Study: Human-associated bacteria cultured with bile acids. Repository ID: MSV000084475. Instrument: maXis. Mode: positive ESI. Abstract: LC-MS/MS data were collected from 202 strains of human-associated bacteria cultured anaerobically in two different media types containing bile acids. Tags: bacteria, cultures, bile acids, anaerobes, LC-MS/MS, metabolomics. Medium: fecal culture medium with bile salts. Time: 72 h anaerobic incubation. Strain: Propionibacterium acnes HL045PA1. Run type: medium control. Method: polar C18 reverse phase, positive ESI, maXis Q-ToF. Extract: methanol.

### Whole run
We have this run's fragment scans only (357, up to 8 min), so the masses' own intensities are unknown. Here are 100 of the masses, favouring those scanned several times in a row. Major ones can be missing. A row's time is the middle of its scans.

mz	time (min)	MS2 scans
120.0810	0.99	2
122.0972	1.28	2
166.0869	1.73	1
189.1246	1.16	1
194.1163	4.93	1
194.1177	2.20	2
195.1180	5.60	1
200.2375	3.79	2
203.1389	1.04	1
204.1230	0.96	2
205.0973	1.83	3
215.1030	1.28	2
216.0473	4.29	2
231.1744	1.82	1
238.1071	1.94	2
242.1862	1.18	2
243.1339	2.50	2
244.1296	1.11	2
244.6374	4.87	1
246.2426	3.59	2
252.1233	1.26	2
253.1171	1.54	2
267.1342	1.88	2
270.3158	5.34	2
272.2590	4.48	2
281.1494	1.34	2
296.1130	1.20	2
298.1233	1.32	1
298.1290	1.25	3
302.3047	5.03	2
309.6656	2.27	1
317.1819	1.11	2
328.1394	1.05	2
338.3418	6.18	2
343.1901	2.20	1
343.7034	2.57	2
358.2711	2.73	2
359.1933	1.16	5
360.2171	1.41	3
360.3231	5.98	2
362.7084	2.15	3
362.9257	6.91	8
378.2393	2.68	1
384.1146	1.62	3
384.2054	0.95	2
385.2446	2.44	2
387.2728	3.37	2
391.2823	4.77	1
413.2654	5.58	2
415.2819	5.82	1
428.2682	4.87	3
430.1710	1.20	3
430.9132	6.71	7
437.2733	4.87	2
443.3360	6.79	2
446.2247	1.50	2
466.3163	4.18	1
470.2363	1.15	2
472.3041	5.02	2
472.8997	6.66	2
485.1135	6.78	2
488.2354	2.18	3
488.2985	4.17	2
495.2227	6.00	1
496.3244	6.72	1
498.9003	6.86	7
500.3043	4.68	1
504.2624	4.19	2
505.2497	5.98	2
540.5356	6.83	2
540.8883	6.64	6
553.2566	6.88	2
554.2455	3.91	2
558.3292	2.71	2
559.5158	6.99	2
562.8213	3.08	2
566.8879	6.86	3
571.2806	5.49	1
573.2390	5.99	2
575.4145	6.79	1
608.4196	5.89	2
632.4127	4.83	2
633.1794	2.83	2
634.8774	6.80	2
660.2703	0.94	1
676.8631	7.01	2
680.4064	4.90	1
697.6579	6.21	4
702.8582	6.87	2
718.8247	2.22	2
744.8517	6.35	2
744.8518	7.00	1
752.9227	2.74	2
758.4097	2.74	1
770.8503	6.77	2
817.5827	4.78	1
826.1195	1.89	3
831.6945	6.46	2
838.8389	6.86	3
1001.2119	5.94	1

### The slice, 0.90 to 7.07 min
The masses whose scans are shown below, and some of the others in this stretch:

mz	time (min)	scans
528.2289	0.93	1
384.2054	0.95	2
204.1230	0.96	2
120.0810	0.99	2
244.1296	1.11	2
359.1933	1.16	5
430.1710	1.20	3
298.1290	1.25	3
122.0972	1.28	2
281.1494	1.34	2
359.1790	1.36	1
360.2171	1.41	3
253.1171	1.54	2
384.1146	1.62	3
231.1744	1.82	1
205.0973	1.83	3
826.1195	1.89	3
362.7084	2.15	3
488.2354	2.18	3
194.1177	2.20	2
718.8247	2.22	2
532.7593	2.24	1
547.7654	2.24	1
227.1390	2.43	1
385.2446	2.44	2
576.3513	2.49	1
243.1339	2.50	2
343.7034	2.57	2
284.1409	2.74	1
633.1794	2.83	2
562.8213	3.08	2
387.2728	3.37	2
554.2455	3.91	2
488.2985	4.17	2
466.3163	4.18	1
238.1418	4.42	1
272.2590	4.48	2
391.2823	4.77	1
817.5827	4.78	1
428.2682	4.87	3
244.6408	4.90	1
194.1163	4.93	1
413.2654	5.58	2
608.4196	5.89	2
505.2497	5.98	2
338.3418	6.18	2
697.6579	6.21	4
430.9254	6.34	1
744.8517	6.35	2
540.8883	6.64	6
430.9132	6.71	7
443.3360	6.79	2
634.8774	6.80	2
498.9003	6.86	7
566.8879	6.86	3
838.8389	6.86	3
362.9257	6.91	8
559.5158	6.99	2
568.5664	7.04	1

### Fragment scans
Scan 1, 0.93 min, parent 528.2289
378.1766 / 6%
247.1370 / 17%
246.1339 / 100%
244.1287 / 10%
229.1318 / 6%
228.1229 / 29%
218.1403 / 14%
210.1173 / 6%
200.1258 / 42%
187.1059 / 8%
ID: Ion formula C21H38NO14+; adduct and structure open. Estimated probability 0.97.
Peak formulas, by exact mass: 228.1229 C11H18NO4+; 246.1339 C11H20NO5+; 378.1766 C16H28NO9+

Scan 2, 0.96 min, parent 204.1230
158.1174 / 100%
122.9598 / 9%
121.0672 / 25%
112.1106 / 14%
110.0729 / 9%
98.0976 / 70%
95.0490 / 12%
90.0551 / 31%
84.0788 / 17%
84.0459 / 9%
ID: Ion formula C9H18NO4+; adduct and structure open. Estimated probability 1.00. Likely class: Carboxylic acids and derivatives.
Peak formulas, by exact mass: 90.0551 C3H8NO2+; 95.0490 C6H7O+; 158.1174 C8H16NO2+

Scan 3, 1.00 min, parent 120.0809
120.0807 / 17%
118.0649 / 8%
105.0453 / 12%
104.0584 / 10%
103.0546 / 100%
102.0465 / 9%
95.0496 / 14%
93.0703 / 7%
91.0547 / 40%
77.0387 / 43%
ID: Ion formula C8H10N+; adduct and structure open. Estimated probability 1.00.
Peak formulas, by exact mass: 77.0387 C6H5+; 91.0547 C7H7+; 93.0703 C7H9+; 103.0546 C8H7+; 120.0807 C8H10N+ precursor

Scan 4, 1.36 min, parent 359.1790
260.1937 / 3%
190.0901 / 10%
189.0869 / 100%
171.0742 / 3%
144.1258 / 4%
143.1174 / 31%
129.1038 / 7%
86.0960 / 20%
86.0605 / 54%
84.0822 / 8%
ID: Fragments with one fitting formula: 86.0960 C5H12N+, 86.0605 C4H8NO+. Possible markers: 86.0960 (leucine or isoleucine immonium).

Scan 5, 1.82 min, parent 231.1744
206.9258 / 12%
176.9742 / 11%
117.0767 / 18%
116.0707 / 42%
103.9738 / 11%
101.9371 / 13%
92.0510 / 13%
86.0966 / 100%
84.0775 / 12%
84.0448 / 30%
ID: Not annotated.

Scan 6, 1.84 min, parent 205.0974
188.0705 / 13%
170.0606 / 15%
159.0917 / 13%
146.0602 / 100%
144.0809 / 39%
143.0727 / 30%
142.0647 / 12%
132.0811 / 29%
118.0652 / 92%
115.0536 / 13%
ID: C11H12N2O2, seen as [M+H]+. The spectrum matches Tryptophan, NC(Cc1c[nH]c2ccccc12)C(=O)O (MSI level 2). Belongs to Organoheterocyclic compounds / Indoles and derivatives.
Peak formulas, by exact mass: 115.0536 C9H7+; 118.0652 C8H8N+ (piece *c1c[nH]c2ccccc12); 132.0811 C9H10N+ (piece *Cc1c[nH]c2ccccc12); 142.0647 C10H8N+; 143.0727 C10H9N+•; 144.0809 C10H10N+; 146.0602 C9H8NO+; 159.0917 C10H11N2+ tryptophan immonium; 170.0606 C11H8NO+; 188.0705 C11H10NO2+

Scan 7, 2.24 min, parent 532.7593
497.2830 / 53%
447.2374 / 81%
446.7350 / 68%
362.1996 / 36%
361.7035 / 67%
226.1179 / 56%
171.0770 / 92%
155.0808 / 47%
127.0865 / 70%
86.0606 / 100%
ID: Fragments with one fitting formula: 86.0606 C4H8NO+.

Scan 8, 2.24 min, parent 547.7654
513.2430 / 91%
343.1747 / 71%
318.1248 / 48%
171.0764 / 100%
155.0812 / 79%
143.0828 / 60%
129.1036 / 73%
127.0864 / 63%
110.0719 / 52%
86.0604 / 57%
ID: Fragments with one fitting formula: 171.0764 C7H11N2O3+, 86.0604 C4H8NO+.

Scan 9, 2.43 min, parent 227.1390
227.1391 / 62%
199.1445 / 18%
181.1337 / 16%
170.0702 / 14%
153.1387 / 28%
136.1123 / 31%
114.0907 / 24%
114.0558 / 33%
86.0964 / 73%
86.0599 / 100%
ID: Tentative: cyclo(L-Leu-L-4-Hyp) (C11H18N2O3, [M+H]+), CC(C)CC1NC(=O)C2CC(O)CN2C1=O, or a close isomer.
Peak formulas, by exact mass: 86.0599 C4H8NO+; 86.0964 C5H12N+; 114.0558 C5H8NO2+; 114.0907 C6H12NO+; 136.1123 C9H14N+; 153.1387 C9H17N2+; 181.1337 C10H17N2O+; 199.1445 C10H19N2O2+; 227.1391 C11H19N2O3+ precursor

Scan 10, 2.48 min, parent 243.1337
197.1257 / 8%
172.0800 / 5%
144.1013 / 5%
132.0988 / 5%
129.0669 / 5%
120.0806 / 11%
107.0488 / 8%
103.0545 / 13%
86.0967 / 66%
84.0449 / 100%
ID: Ion formula C11H19N2O4+; adduct and structure open. Estimated probability 1.00. Likely class: Carboxylic acids and derivatives.
Peak formulas, by exact mass: 84.0449 C4H6NO+; 86.0967 C5H12N+; 103.0545 C8H7+; 107.0488 C7H7O+; 120.0806 C8H10N+; 144.1013 C7H14NO2+

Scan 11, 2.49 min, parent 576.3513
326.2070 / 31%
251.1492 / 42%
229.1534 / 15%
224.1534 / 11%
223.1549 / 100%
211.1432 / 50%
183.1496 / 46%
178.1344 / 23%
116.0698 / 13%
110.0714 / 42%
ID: Likely formula C28H45N7O6 ([M+H]+, ion C28H46N7O6+). Estimated probability 0.96. Likely class: Polypeptides.
Peak formulas, by exact mass: 110.0714 C5H8N3+; 116.0698 C5H10NO2+; 178.1344 C10H16N3+; 183.1496 C10H19N2O+; 211.1432 C11H19N2O2+
Possible structures for C28H45N7O6 [M+H]+ (probability): CC(C)CC(NC(=O)C1CCCN1C(=O)C(CC(C)C)NC(=O)C(N)Cc1cnc[nH]1)C(=O)N1CCCC1C(=O)O, p=13%; CCC(C)C(NC(=O)C1CCCN1C(=O)C(NC(=O)C(N)Cc1cnc[nH]1)C(C)CC)C(=O)N1CCCC1C(=O)O (in silico), p=4%; CCC(C)C(NC(=O)C(N)Cc1cnc[nH]1)C(=O)N1CCCC1C(=O)NC(CC(C)C)C(=O)N1CCCC1C(=O)O (in silico), p=3%; not listed, p=80%

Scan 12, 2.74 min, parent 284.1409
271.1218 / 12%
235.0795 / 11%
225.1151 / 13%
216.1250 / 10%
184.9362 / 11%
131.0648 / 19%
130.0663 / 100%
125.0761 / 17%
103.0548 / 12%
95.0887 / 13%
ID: Best ion formula, uncertain: C16H18N3O2+.

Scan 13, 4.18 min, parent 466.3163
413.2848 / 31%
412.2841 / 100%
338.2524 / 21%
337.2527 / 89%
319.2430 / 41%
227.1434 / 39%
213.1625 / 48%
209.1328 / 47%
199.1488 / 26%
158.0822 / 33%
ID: Formula C26H43NO6, ion [M+H]+. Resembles glycocholic acid (CC(CCC(=O)NCC(=O)O)C1CCC2C3C(O)CC4CC(O)CCC4(C)C3CC(O)C12C) but not peak for peak; possibly an isomer. (Lipids and lipid-like molecules / Steroids and steroid derivatives).
Peak formulas, by exact mass: 199.1488 C15H19+; 209.1328 C16H17+; 213.1625 C16H21+; 227.1434 C16H19O+; 319.2430 C24H31+; 337.2527 C24H33O+; 412.2841 C26H38NO3+

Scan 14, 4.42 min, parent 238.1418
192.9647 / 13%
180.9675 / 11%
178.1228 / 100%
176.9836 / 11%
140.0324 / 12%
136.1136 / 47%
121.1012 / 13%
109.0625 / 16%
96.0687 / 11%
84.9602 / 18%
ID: Fragments with one fitting formula: 121.1012 C9H13+.

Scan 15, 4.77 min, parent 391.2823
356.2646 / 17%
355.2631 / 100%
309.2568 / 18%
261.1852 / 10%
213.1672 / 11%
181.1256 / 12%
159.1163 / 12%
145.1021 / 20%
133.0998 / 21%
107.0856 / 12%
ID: Best ion formula, uncertain: C24H39O4+. Estimated probability 0.66. Likely class: Steroids and steroid derivatives.
Peak formulas, by exact mass: 107.0856 C8H11+; 145.1021 C11H13+; 159.1163 C12H15+; 261.1852 C17H25O2+; 309.2568 C23H33+; 355.2631 C24H35O2+

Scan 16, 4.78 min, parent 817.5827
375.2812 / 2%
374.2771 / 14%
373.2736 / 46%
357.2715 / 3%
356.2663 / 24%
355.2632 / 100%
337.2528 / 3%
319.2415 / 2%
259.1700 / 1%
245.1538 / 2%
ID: Ion formula C48H81O10+; adduct and structure open. Estimated probability 1.00. Likely class: Steroids and steroid derivatives.
Peak formulas, by exact mass: 355.2632 C24H35O2+; 373.2736 C24H37O3+

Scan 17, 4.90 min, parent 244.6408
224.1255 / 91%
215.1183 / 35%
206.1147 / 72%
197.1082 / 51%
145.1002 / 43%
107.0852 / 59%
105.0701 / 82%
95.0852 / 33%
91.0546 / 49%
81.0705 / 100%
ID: No confident match or formula.

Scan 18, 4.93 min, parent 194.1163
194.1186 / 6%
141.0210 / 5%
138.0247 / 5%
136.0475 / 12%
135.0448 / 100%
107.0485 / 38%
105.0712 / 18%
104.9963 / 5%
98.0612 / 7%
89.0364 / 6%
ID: Ion formula C11H16NO2+; adduct and structure open. Estimated probability 1.00.
Peak formulas, by exact mass: 107.0485 C7H7O+; 135.0448 C8H7O2+; 194.1186 C11H16NO2+ precursor
Possible structures (probability): (4-carboxyphenyl)methyl-trimethylazanium, C[N+](C)(C)Cc1ccc(C(=O)O)cc1 as [M]+, p=14%; 2-phenyl-2-(trimethylazaniumyl)acetate, C[N+](C)(C)C(C(=O)[O-])c1ccccc1 as [M+H]+, p=3%; C[N+](C)(C)CC(=O)c1ccc(O)cc1 as [M]+ (in silico), p=3%; not listed, p=80%

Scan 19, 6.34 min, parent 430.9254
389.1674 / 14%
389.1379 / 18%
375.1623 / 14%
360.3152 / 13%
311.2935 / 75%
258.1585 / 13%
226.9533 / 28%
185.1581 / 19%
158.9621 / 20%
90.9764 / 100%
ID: Likely inorganic or metal-containing ion. This scan alone may not settle the call. Estimated probability 0.55.

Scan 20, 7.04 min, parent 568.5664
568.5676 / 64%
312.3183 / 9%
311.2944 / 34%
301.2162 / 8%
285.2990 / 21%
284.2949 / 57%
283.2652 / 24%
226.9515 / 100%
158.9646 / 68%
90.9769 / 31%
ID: Best ion formula, uncertain: C36H74NO3+. This ion alone may not settle the call. Some main peaks are unassigned, so the spectrum may be mixed.

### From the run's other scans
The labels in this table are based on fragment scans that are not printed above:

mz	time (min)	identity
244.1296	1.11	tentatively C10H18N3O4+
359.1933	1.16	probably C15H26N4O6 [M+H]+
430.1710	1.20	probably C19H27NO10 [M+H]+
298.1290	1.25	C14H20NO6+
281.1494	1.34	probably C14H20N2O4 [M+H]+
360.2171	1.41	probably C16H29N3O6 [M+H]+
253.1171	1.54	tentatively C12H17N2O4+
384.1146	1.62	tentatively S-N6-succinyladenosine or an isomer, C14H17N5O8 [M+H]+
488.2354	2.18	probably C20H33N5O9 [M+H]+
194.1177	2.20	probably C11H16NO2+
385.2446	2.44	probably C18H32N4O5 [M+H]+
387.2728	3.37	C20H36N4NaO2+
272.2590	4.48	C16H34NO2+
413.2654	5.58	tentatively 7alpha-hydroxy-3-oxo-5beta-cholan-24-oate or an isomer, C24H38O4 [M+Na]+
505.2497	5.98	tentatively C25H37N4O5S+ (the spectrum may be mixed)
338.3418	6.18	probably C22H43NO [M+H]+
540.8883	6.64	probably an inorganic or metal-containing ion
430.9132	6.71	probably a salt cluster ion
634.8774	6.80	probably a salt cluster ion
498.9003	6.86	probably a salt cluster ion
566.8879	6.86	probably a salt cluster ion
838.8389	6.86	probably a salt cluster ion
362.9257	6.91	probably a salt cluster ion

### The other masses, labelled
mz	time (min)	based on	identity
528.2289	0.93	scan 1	C21H38NO14+
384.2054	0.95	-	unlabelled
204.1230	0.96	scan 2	C9H18NO4+
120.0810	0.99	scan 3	C8H10N+
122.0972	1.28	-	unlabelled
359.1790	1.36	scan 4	unlabelled
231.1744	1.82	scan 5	unlabelled
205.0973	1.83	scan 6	putatively Tryptophan, C11H12N2O2 [M+H]+
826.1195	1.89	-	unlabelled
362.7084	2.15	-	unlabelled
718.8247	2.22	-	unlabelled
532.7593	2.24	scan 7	unlabelled
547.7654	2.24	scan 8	unlabelled
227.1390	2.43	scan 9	tentatively cyclo(L-Leu-L-4-Hyp) or an isomer, C11H18N2O3 [M+H]+
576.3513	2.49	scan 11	probably C28H45N7O6 [M+H]+
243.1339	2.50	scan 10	C11H19N2O4+
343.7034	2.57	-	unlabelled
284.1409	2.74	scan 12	tentatively C16H18N3O2+
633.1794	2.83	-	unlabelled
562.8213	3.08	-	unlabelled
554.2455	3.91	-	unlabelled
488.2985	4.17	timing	probably [M+Na]+ of the molecule that gives 466.3163 (tentatively glycocholic acid or an isomer)
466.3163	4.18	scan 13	tentatively glycocholic acid or an isomer, C26H43NO6 [M+H]+
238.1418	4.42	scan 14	unlabelled
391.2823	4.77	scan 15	tentatively C24H39O4+
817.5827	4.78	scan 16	C48H81O10+
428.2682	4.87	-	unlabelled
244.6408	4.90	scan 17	unlabelled
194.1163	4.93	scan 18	C11H16NO2+
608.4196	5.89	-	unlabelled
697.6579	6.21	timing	probably [2M+Na]+ of the molecule that gives 338.3418 (C22H43NO)
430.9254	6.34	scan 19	probably an inorganic or metal-containing ion
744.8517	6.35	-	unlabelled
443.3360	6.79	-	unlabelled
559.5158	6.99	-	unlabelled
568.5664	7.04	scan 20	tentatively C36H74NO3+ (the spectrum may be mixed)

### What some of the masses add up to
- At 4.18 min, 2 masses probably come from one molecule, tentatively glycocholic acid or an isomer (C26H43NO6): 466.3163 [M+H]+ and 488.2985 [M+Na]+.
- At 6.18 min, 2 masses probably come from one molecule, C22H43NO: 338.3418 [M+H]+ and 697.6579 [2M+Na]+.